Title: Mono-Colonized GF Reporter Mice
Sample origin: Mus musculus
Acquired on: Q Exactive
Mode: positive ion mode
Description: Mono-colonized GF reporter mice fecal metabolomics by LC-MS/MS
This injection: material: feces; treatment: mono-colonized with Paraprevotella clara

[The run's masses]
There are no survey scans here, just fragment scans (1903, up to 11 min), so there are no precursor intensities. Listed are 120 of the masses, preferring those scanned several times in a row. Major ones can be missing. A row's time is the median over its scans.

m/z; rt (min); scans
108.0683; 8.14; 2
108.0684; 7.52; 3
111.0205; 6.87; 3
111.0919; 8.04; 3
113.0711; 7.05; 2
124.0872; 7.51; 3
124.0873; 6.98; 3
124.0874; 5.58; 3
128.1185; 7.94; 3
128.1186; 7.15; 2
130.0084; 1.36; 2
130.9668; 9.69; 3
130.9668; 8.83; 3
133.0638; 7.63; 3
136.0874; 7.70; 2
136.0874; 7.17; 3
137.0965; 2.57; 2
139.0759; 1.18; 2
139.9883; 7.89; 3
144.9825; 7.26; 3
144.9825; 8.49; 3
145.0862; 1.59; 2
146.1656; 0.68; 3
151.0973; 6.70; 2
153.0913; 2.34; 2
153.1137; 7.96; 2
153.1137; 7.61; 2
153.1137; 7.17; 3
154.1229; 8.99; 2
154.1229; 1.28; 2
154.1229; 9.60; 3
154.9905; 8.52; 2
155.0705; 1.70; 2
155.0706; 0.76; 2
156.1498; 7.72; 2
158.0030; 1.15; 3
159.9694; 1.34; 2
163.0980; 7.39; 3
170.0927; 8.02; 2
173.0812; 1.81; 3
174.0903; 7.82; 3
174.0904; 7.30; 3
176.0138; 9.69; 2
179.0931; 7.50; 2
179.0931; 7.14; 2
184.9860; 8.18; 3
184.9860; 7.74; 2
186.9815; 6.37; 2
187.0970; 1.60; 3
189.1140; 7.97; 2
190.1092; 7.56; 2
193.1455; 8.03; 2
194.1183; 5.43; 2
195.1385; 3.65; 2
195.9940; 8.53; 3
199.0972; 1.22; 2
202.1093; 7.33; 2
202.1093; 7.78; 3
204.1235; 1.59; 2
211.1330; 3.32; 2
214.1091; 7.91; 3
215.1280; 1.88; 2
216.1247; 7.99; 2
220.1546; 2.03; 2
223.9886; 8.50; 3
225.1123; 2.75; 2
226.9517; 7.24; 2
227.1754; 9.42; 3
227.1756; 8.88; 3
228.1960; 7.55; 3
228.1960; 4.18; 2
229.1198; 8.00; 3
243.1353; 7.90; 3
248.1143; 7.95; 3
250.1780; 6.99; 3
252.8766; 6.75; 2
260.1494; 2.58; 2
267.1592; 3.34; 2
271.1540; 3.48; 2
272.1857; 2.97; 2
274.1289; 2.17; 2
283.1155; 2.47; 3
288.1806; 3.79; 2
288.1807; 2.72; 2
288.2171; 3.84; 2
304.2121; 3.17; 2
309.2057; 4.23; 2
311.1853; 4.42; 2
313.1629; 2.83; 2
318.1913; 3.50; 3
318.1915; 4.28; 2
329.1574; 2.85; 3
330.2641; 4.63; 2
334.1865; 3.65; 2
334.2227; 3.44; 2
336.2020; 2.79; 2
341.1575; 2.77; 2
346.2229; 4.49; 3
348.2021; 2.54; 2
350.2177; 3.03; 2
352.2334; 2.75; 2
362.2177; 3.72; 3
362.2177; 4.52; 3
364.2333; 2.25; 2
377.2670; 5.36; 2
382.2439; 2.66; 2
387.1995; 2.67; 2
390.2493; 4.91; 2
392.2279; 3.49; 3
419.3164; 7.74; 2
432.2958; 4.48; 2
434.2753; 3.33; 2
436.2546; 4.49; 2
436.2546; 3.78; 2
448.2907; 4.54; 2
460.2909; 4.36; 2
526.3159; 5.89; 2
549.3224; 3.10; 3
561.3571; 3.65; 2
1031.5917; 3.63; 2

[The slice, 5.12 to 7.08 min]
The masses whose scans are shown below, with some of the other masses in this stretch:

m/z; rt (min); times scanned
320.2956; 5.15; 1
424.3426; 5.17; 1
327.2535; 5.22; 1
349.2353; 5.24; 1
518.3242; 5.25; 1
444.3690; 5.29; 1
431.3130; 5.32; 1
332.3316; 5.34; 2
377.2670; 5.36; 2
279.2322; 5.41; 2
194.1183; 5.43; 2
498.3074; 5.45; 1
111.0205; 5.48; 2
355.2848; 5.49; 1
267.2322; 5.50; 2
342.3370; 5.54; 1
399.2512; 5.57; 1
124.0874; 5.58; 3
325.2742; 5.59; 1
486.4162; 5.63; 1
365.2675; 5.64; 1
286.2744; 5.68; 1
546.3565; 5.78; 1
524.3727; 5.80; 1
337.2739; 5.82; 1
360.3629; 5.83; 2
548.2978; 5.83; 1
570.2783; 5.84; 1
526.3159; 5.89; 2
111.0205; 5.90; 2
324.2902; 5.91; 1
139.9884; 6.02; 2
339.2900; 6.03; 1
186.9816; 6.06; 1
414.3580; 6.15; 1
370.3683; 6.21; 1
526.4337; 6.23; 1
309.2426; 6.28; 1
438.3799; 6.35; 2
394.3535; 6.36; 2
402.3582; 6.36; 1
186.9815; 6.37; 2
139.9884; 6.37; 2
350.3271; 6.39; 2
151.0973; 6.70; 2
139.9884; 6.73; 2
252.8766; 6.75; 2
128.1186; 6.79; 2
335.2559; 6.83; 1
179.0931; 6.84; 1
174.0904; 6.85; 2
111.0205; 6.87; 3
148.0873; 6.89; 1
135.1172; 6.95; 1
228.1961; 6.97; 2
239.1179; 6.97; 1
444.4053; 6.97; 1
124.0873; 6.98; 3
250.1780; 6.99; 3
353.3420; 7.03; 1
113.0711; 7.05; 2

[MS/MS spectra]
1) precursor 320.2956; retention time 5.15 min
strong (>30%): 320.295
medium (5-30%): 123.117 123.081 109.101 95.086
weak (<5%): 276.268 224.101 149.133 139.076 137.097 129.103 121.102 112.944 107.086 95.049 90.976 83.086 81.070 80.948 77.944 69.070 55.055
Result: Ion formula probably C21H38NO+.
Peak formulas, by exact mass: 55.055 C4H7+; 69.070 C5H9+; 81.070 C6H9+; 83.086 C6H11+; 95.049 C6H7O+; 95.086 C7H11+; 107.086 C8H11+; 109.101 C8H13+; 123.117 C9H15+ (C12H23NO lost); 137.097 C9H13O+ (C12H25N lost); 149.133 C11H17+ (C10H21NO lost); 276.268 C19H34N+ (C2H4O lost); 320.295 C21H38NO+ (precursor)
Candidates for C21H37NO [M+H]+, with the chance of each: Funtumidine, CC(O)C1CCC2C3CCC4CC(N)CCC4(C)C3CCC12C: 16%; [CH2-][NH2+]C1(C)C=CC(C(C)CCC2C3(C)CCC(O3)C2(C)C)CC1: 6%; CNC1(C)C=CC(C(C)CCC=C(C)CCC2OC2(C)C)CC1: 4%; not listed: 74%

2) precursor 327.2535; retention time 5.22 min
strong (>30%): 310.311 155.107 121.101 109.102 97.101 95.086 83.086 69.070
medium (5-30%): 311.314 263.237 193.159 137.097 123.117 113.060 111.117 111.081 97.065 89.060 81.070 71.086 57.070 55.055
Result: Likely formula C19H34O4 ([M+H]+, ion C19H35O4+).
Peak formulas, by exact mass: 55.055 C4H7+; 57.070 C4H9+; 69.070 C5H9+; 71.086 C5H11+; 81.070 C6H9+; 83.086 C6H11+; 95.086 C7H11+; 97.065 C6H9O+; 97.101 C7H13+; 109.102 C8H13+; 111.081 C7H11O+; 111.117 C8H15+; 113.060 C6H9O2+; 123.117 C9H15+; 137.097 C9H13O+ (C10H22O3 lost); 155.107 C9H15O2+ (C10H20O2 lost); 193.159 C13H21O+ (C6H14O3 lost); 263.237 C18H31O+ (CH2O2 + H2O lost)

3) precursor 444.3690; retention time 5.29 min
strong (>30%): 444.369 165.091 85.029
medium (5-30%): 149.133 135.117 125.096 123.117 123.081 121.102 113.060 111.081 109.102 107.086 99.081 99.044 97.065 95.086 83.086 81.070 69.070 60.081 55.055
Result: Fragments are those of a acylcarnitine. Mass fits CAR 18:0;O, C25H49NO5, as [M+H]+.
Peak formulas, by exact mass: 55.055 C4H7+; 60.081 C3H10N+; 69.070 C5H9+; 81.070 C6H9+; 83.086 C6H11+; 85.029 C4H5O2+; 95.086 C7H11+; 97.065 C6H9O+; 99.044 C5H7O2+; 99.081 C6H11O+; 107.086 C8H11+; 109.102 C8H13+; 111.081 C7H11O+; 113.060 C6H9O2+; 123.117 C9H15+; 125.096 C8H13O+; 135.117 C10H15+; 149.133 C11H17+; 165.091 C10H13O2+; 444.369 C25H50NO5+ (precursor)

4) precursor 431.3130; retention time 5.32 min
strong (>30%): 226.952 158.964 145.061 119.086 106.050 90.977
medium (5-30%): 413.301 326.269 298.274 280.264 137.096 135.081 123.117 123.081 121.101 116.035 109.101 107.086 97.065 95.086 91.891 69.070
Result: Likely formula C22H42N2O6 ([M+H]+, ion C22H43N2O6+). Likely class: Carboxylic acids and derivatives.
Peak formulas, by exact mass: 69.070 C5H9+; 95.086 C7H11+; 97.065 C6H9O+; 106.050 C3H8NO3+; 107.086 C8H11+; 109.101 C8H13+; 116.035 C4H6NO3+; 119.086 C9H11+; 123.117 C9H15+; 135.081 C9H11O+; 137.096 C9H13O+; 145.061 C5H9N2O3+; 280.264 C18H34NO+ (C4H9NO5 lost); 298.274 C18H36NO2+ (C4H7NO4 lost); 326.269 C19H36NO3+ (C3H7NO3 lost); 413.301 C22H41N2O5+ (H2O lost)
Candidates for C22H42N2O6 [M+H]+, with the chance of each: N-3-hydroxy-13-methyl-hexadecanoyl glycyl-serine, CC(C)CCCCCCCCCCCC(O)CC(=O)NCC(=O)NC(CO)C(=O)O: 28%; CCCCCCCCCCCCCCC(O)CC(=O)NCC(=O)NC(CO)C(=O)O (in silico): 3%; not listed: 69%

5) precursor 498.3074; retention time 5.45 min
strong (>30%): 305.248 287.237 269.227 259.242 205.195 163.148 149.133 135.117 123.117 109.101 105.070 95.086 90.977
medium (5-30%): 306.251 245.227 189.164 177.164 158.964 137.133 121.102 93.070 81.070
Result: Likely formula C26H40O8 ([M+NH4]+, ion C26H44NO8+).
Peak formulas, by exact mass: 81.070 C6H9+; 93.070 C7H9+; 95.086 C7H11+; 105.070 C8H9+; 109.101 C8H13+; 123.117 C9H15+; 135.117 C10H15+; 137.133 C10H17+; 149.133 C11H17+; 163.148 C12H19+; 177.164 C13H21+; 189.164 C14H21+; 205.195 C15H25+; 245.227 C18H29+; 259.242 C19H31+; 269.227 C20H29+; 287.237 C20H31O+; 305.248 C20H33O2+ (C6H11NO6 lost)

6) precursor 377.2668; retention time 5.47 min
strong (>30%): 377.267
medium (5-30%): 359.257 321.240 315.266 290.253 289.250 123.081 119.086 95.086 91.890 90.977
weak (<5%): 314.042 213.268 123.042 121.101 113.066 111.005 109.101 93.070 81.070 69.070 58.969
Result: Likely formula C21H38O4 ([M+Na]+, ion C21H38NaO4+).
Peak formulas, by exact mass: 69.070 C5H9+; 81.070 C6H9+; 93.070 C7H9+; 95.086 C7H11+; 109.101 C8H13+; 111.005 C3H4NaO3+; 119.086 C9H11+; 123.042 C5H8NaO2+; 289.250 C18H34NaO+ (C3H4O3 lost); 315.266 C20H36NaO+ (CH2O3 lost); 321.240 C18H34NaO3+ (C3H4O lost); 359.257 C21H36NaO3+ (H2O lost); 377.267 C21H38NaO4+ (precursor)

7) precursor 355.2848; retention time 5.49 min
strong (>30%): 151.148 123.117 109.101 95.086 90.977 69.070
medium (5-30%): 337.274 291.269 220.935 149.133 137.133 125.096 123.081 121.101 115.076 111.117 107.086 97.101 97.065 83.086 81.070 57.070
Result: Likely formula C21H38O4 ([M+H]+, ion C21H39O4+).
Peak formulas, by exact mass: 57.070 C4H9+; 69.070 C5H9+; 81.070 C6H9+; 83.086 C6H11+; 95.086 C7H11+; 97.065 C6H9O+; 97.101 C7H13+; 107.086 C8H11+; 109.101 C8H13+; 111.117 C8H15+; 115.076 C6H11O2+; 123.117 C9H15+; 125.096 C8H13O+; 137.133 C10H17+; 149.133 C11H17+; 151.148 C11H19+; 291.269 C20H35O+ (CH2O2 + H2O lost); 337.274 C21H37O3+ (H2O lost)

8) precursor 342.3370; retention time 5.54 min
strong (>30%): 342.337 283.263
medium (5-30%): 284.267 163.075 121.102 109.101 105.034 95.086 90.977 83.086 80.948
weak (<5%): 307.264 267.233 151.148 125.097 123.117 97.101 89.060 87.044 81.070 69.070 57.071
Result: [M]+ of C21H44NO2; a weak lead is hexadecanoylcholine, CCCCCCCCCCCCCCCC(=O)OCC[N+](C)(C)C or something close to it. This scan alone may not settle the call.
Peak formulas, by exact mass: 83.086 C6H11+; 95.086 C7H11+; 109.101 C8H13+; 283.263 C18H35O2+ (C3H9N lost); 342.337 C21H44NO2+ (precursor)

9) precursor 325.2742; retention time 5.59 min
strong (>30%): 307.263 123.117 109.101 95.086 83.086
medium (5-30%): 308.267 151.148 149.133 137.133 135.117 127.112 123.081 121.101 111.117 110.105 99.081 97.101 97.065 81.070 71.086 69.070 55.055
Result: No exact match. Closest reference: FA 16:1 ([M+H-H2O]+ 237.2213), shifted by +88.0524 (+C4H8O2). That gives C20H37O3+. Treat the relationship as a lead only.
Peak formulas, by exact mass: 55.055 C4H7+; 69.070 C5H9+; 71.086 C5H11+; 81.070 C6H9+; 83.086 C6H11+; 95.086 C7H11+; 97.065 C6H9O+; 97.101 C7H13+; 99.081 C6H11O+; 109.101 C8H13+; 111.117 C8H15+; 123.117 C9H15+; 135.117 C10H15+ (C10H22O3 lost); 137.133 C10H17+ (C10H20O3 lost); 149.133 C11H17+ (C9H20O3 lost); 307.263 C20H35O2+ (H2O lost)

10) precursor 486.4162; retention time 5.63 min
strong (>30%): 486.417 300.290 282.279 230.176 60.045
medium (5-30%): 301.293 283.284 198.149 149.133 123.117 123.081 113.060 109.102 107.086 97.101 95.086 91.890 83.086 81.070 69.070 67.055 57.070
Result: Ion formula probably C28H56NO5+.
Peak formulas, by exact mass: 57.070 C4H9+; 60.045 C2H6NO+; 67.055 C5H7+; 69.070 C5H9+; 81.070 C6H9+; 83.086 C6H11+; 95.086 C7H11+; 97.101 C7H13+; 107.086 C8H11+; 109.102 C8H13+; 113.060 C6H9O2+; 123.117 C9H15+; 149.133 C11H17+; 198.149 C11H20NO2+; 230.176 C12H24NO3+; 282.279 C18H36NO+; 300.290 C18H38NO2+ (C10H18O3 lost); 486.417 C28H56NO5+ (precursor)

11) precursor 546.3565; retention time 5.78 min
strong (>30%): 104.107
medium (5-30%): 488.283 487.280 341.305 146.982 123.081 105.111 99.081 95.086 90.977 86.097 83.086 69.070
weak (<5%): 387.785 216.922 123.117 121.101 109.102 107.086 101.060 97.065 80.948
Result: Tentative: LPC 18:0 (C26H54NO7P, [M+Na]+).
Peak formulas, by exact mass: 83.086 C6H11+; 86.097 C5H12N+; 95.086 C7H11+; 104.107 C5H14NO+; 109.102 C8H13+; 146.982 C2H5NaO4P+; 341.305 C21H41O3+; 487.280 C23H45NaO7P+ (C3H9N lost)

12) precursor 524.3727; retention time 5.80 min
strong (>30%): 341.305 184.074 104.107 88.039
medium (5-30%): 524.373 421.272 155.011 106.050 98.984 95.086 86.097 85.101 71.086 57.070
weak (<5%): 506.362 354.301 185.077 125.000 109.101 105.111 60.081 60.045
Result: Elutes with scan 11, and together they fit one molecule, C26H54NO7P, as [M+Na]+ there and [M+H]+ here. LPC 18:0, C26H54NO7P, [M+H]+; lysophosphatidylcholine by its class-specific fragments.
Peak formulas, by exact mass: 57.070 C4H9+; 60.045 C2H6NO+; 71.086 C5H11+; 85.101 C6H13+; 86.097 C5H12N+; 88.039 C3H6NO2+; 95.086 C7H11+; 98.984 H4O4P+; 104.107 C5H14NO+; 106.050 C3H8NO3+; 125.000 C2H6O4P+; 155.011 C3H8O5P+; 184.074 C5H15NO4P+; 341.305 C21H41O3+ (C5H14NO4P lost); 354.301 C21H40NO3+; 421.272 C21H42O6P+ (C5H13NO lost); 524.373 C26H55NO7P+ (precursor)

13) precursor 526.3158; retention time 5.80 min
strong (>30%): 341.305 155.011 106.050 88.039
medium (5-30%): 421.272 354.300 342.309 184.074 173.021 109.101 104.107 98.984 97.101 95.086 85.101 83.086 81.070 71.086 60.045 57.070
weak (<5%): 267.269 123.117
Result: Tentatively the lipid LPS 18:0 (C24H48NO9P, [M+H]+).
Peak formulas, by exact mass: 57.070 C4H9+; 60.045 C2H6NO+; 71.086 C5H11+; 81.070 C6H9+; 83.086 C6H11+; 85.101 C6H13+; 88.039 C3H6NO2+; 95.086 C7H11+; 97.101 C7H13+; 98.984 H4O4P+; 104.107 C5H14NO+; 106.050 C3H8NO3+; 109.101 C8H13+; 123.117 C9H15+; 155.011 C3H8O5P+; 173.021 C3H10O6P+; 184.074 C5H15NO4P+; 267.269 C18H35O+; 341.305 C21H41O3+ (C3H8NO6P lost); 354.300 C21H40NO3+ (C3H9O6P lost); 421.272 C21H42O6P+ (C3H7NO3 lost)

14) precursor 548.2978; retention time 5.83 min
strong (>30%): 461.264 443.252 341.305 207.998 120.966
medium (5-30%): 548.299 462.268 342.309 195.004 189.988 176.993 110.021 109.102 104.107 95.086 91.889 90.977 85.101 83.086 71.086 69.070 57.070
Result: Comes out with scan 13, and together they fit one molecule, C24H48NO9P, as [M+H]+ there and [M+Na]+ here. Tentatively the lipid LPS 18:0 (C24H48NO9P, [M+Na]+).
Peak formulas, by exact mass: 57.070 C4H9+; 69.070 C5H9+; 71.086 C5H11+; 83.086 C6H11+; 85.101 C6H13+; 95.086 C7H11+; 104.107 C5H14NO+; 109.102 C8H13+; 110.021 C3H5NNaO2+; 176.993 C3H7NaO5P+; 189.988 C3H6NNaO5P+; 195.004 C3H9NaO6P+; 207.998 C3H8NNaO6P+; 341.305 C21H41O3+; 461.264 C21H43NaO7P+ (C3H5NO2 lost); 548.299 C24H48NNaO9P+ (precursor)

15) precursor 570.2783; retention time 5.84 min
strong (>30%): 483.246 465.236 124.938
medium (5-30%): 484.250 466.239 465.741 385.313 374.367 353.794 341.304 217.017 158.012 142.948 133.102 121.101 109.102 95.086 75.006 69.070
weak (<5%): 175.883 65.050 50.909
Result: Elutes with scan 13, and the two masses fit one molecule, C24H48NO9P, as [M+H]+ there and [M+2Na-H]+ here. From this scan alone: Low-mass fragments fit 133.102 C10H13+, 109.102 C8H13+, 95.086 C7H11+, 69.070 C5H9+. No confident formula. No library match.

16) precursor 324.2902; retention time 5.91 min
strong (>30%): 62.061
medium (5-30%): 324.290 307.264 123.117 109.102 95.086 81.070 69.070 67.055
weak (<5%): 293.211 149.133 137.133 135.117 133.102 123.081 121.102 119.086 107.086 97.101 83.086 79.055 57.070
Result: [M+H]+ of NAE 18:2, C20H37NO2.
Peak formulas, by exact mass: 62.061 C2H8NO+; 67.055 C5H7+; 69.070 C5H9+; 81.070 C6H9+; 83.086 C6H11+; 95.086 C7H11+; 97.101 C7H13+; 109.102 C8H13+; 123.117 C9H15+; 307.264 C20H35O2+ (NH3 lost); 324.290 C20H38NO2+ (precursor)

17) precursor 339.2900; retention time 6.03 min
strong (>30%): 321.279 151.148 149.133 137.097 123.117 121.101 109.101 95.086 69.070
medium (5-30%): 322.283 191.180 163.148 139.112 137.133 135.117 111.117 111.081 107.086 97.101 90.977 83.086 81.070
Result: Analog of FA 18:2;O; mass difference +42.0470, +C3H6. Formula C21H38O3, [M+H]+. The formula is firmer than the structure.
Peak formulas, by exact mass: 69.070 C5H9+; 81.070 C6H9+; 83.086 C6H11+; 95.086 C7H11+; 97.101 C7H13+; 107.086 C8H11+; 109.101 C8H13+; 111.081 C7H11O+; 111.117 C8H15+; 123.117 C9H15+; 135.117 C10H15+; 137.133 C10H17+; 139.112 C9H15O+; 149.133 C11H17+ (C10H22O3 lost); 151.148 C11H19+ (C10H20O3 lost); 163.148 C12H19+ (C9H20O3 lost); 191.180 C14H23+ (C7H16O3 lost); 321.279 C21H37O2+ (H2O lost)

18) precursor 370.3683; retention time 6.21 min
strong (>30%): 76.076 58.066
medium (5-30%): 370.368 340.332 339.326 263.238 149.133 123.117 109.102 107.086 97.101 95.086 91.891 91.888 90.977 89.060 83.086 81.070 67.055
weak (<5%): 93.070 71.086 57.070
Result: Likely formula C23H47NO2 ([M+H]+, ion C23H48NO2+).
Peak formulas, by exact mass: 57.070 C4H9+; 58.066 C3H8N+; 67.055 C5H7+; 71.086 C5H11+; 76.076 C3H10NO+; 81.070 C6H9+; 83.086 C6H11+; 93.070 C7H9+; 95.086 C7H11+; 97.101 C7H13+; 107.086 C8H11+; 109.102 C8H13+; 123.117 C9H15+; 149.133 C11H17+; 339.326 C22H43O2+ (CH5N lost); 370.368 C23H48NO2+ (precursor)
Candidates for C23H47NO2 [M+H]+, with the chance of each: CCCCCCCCCCCCCCCCCCCC(=O)N(C)CCO (in silico): 6%; N-(2-hydroxypropyl)icosanamide, CCCCCCCCCCCCCCCCCCCC(=O)NCC(C)O: 4%; N-(2-hydroxyethyl)-N,3,7,11,15-pentamethylhexadecanamide, CC(C)CCCC(C)CCCC(C)CCCC(C)CC(=O)N(C)CCO: 3%; not listed: 87%

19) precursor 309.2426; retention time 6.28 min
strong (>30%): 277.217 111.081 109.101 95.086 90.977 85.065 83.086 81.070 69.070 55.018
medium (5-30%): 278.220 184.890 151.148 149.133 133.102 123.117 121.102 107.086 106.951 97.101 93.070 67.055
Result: The ion is C19H33O3+.
Peak formulas, by exact mass: 55.018 C3H3O+; 67.055 C5H7+; 69.070 C5H9+; 81.070 C6H9+; 83.086 C6H11+; 85.065 C5H9O+; 93.070 C7H9+; 95.086 C7H11+; 97.101 C7H13+; 107.086 C8H11+; 109.101 C8H13+; 111.081 C7H11O+ (C12H22O2 lost); 123.117 C9H15+ (C10H18O3 lost); 133.102 C10H13+ (C9H20O3 lost); 149.133 C11H17+ (C8H16O3 lost); 151.148 C11H19+ (C8H14O3 lost); 277.217 C18H29O2+ (CH4O lost)

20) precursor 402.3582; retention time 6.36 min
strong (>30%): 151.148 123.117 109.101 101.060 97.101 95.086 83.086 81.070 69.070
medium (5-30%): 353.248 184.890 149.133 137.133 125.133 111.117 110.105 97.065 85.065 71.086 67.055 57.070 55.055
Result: Likely formula C23H44O4 ([M+NH4]+, ion C23H48NO4+).
Peak formulas, by exact mass: 55.055 C4H7+; 57.070 C4H9+; 67.055 C5H7+; 69.070 C5H9+; 71.086 C5H11+; 81.070 C6H9+; 83.086 C6H11+; 85.065 C5H9O+; 95.086 C7H11+; 97.065 C6H9O+; 97.101 C7H13+; 101.060 C5H9O2+; 109.101 C8H13+; 111.117 C8H15+; 123.117 C9H15+; 125.133 C9H17+; 137.133 C10H17+; 149.133 C11H17+; 151.148 C11H19+

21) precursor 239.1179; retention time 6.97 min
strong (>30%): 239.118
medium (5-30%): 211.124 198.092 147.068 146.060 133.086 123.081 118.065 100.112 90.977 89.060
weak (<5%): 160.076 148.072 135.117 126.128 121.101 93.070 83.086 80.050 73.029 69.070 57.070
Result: Likely formula C15H14N2O ([M+H]+, ion C15H15N2O+). This scan alone may not settle the call.
Peak formulas, by exact mass: 57.070 C4H9+ (C11H6N2O lost); 69.070 C5H9+ (C10H6N2O lost); 80.050 C5H6N+ (C10H9NO lost); 93.070 C7H9+ (C8H6N2O lost); 118.065 C8H8N+ (C7H7NO lost); 146.060 C9H8NO+ (C6H7N lost); 147.068 C9H9NO+•; 160.076 C10H10NO+ (C5H5N lost); 198.092 C13H12NO+ (C2H3N lost); 211.124 C14H15N2+ (CO lost); 239.118 C15H15N2O+ (precursor)
Candidates for C15H14N2O [M+H]+, with the chance of each: 1-methyl-3-(pyridin-4-ylmethyl)-3H-indol-2-one, CN1C(=O)C(Cc2ccncc2)c2ccccc21: 9%; 1-methyl-3-(pyridin-3-ylmethyl)-3H-indol-2-one, CN1C(=O)C(Cc2cccnc2)c2ccccc21: 3%; not listed: 88%

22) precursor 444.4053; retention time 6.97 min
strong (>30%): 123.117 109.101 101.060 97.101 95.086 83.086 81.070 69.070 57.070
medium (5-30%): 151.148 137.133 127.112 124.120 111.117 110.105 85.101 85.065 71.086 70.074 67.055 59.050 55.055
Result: Likely formula C26H50O4 ([M+NH4]+, ion C26H54NO4+).
Peak formulas, by exact mass: 55.055 C4H7+; 57.070 C4H9+; 59.050 C3H7O+; 67.055 C5H7+; 69.070 C5H9+; 71.086 C5H11+; 81.070 C6H9+; 83.086 C6H11+; 85.065 C5H9O+; 85.101 C6H13+; 95.086 C7H11+; 97.101 C7H13+; 101.060 C5H9O2+; 109.101 C8H13+; 111.117 C8H15+; 123.117 C9H15+; 127.112 C8H15O+; 137.133 C10H17+; 151.148 C11H19+

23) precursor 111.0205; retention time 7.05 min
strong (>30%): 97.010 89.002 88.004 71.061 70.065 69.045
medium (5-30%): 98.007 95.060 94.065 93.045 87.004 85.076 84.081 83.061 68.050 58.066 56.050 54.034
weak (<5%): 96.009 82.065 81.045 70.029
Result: No confident formula. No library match.

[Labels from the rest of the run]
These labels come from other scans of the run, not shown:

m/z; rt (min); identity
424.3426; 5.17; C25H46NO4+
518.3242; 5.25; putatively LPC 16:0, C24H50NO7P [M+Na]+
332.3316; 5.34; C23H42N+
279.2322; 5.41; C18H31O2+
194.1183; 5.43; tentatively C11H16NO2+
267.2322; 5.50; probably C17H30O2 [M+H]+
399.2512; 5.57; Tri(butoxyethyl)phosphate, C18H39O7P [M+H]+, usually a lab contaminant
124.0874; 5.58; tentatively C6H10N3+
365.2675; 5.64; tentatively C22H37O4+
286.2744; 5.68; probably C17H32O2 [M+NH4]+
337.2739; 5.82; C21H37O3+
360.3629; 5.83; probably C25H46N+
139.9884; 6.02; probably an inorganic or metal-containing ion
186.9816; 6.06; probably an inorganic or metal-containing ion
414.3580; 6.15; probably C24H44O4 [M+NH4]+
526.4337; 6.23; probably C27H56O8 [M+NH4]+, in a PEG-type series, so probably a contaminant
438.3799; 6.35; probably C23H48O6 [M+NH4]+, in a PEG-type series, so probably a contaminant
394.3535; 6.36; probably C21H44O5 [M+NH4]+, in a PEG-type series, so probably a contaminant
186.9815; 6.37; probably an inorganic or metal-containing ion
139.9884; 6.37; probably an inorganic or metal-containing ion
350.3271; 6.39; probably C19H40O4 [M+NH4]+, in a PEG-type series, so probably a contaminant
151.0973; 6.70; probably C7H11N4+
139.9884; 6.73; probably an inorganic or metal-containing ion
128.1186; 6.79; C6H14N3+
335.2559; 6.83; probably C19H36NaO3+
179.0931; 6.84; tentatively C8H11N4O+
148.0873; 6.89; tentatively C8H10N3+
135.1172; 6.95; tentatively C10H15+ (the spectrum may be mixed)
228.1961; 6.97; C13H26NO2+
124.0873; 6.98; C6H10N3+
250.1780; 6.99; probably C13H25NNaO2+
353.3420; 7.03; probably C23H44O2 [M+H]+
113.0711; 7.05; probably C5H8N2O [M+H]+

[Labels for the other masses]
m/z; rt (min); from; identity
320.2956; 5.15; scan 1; tentatively C21H38NO+
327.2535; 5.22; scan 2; probably C19H34O4 [M+H]+
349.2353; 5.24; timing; probably [M+Na]+ of the molecule that gives 327.2535 (C19H34O4)
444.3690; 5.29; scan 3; CAR 18:0;O, C25H49NO5 [M+H]+
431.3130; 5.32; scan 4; probably C22H42N2O6 [M+H]+
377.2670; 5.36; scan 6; probably C21H38O4 [M+Na]+
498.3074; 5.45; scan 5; probably C26H40O8 [M+NH4]+
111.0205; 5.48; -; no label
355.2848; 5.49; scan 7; probably C21H38O4 [M+H]+
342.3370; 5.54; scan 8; tentatively hexadecanoylcholine or an isomer, C21H44NO2 [M]+
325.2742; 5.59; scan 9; C20H37O3+
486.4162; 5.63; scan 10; tentatively C28H56NO5+
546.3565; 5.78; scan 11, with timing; probably [M+Na]+ of the molecule that gives 524.3727 (LPC 18:0)
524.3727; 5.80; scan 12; LPC 18:0, C26H54NO7P [M+H]+
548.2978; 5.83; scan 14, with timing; probably [M+Na]+ of the molecule that gives 526.3159 (tentatively LPS 18:0)
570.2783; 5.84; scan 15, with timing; probably [M+2Na-H]+ of the molecule that gives 526.3159 (tentatively LPS 18:0)
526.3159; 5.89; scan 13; tentatively LPS 18:0, C24H48NO9P [M+H]+
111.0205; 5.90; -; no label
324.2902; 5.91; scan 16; NAE 18:2, C20H37NO2 [M+H]+
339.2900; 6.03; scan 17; probably C21H38O3 [M+H]+
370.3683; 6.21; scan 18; probably C23H47NO2 [M+H]+
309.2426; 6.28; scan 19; C19H33O3+
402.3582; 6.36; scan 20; probably C23H44O4 [M+NH4]+
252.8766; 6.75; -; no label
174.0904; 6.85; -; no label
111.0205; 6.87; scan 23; no label
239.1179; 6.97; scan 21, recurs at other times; probably C15H14N2O [M+H]+ (perhaps background, or a peak's tail)
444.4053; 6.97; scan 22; probably C26H50O4 [M+NH4]+

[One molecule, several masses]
- At 5.22 min, 2 masses probably come from one molecule, C19H34O4: 327.2535 [M+H]+ and 349.2353 [M+Na]+.
- At 5.80 min, 2 masses probably come from one molecule, LPC 18:0 (C26H54NO7P): 524.3727 [M+H]+ and 546.3565 [M+Na]+.
- At 5.89 min, 3 masses probably come from one molecule, tentatively LPS 18:0 (C24H48NO9P): 526.3159 [M+H]+, 548.2978 [M+Na]+ and 570.2783 [M+2Na-H]+.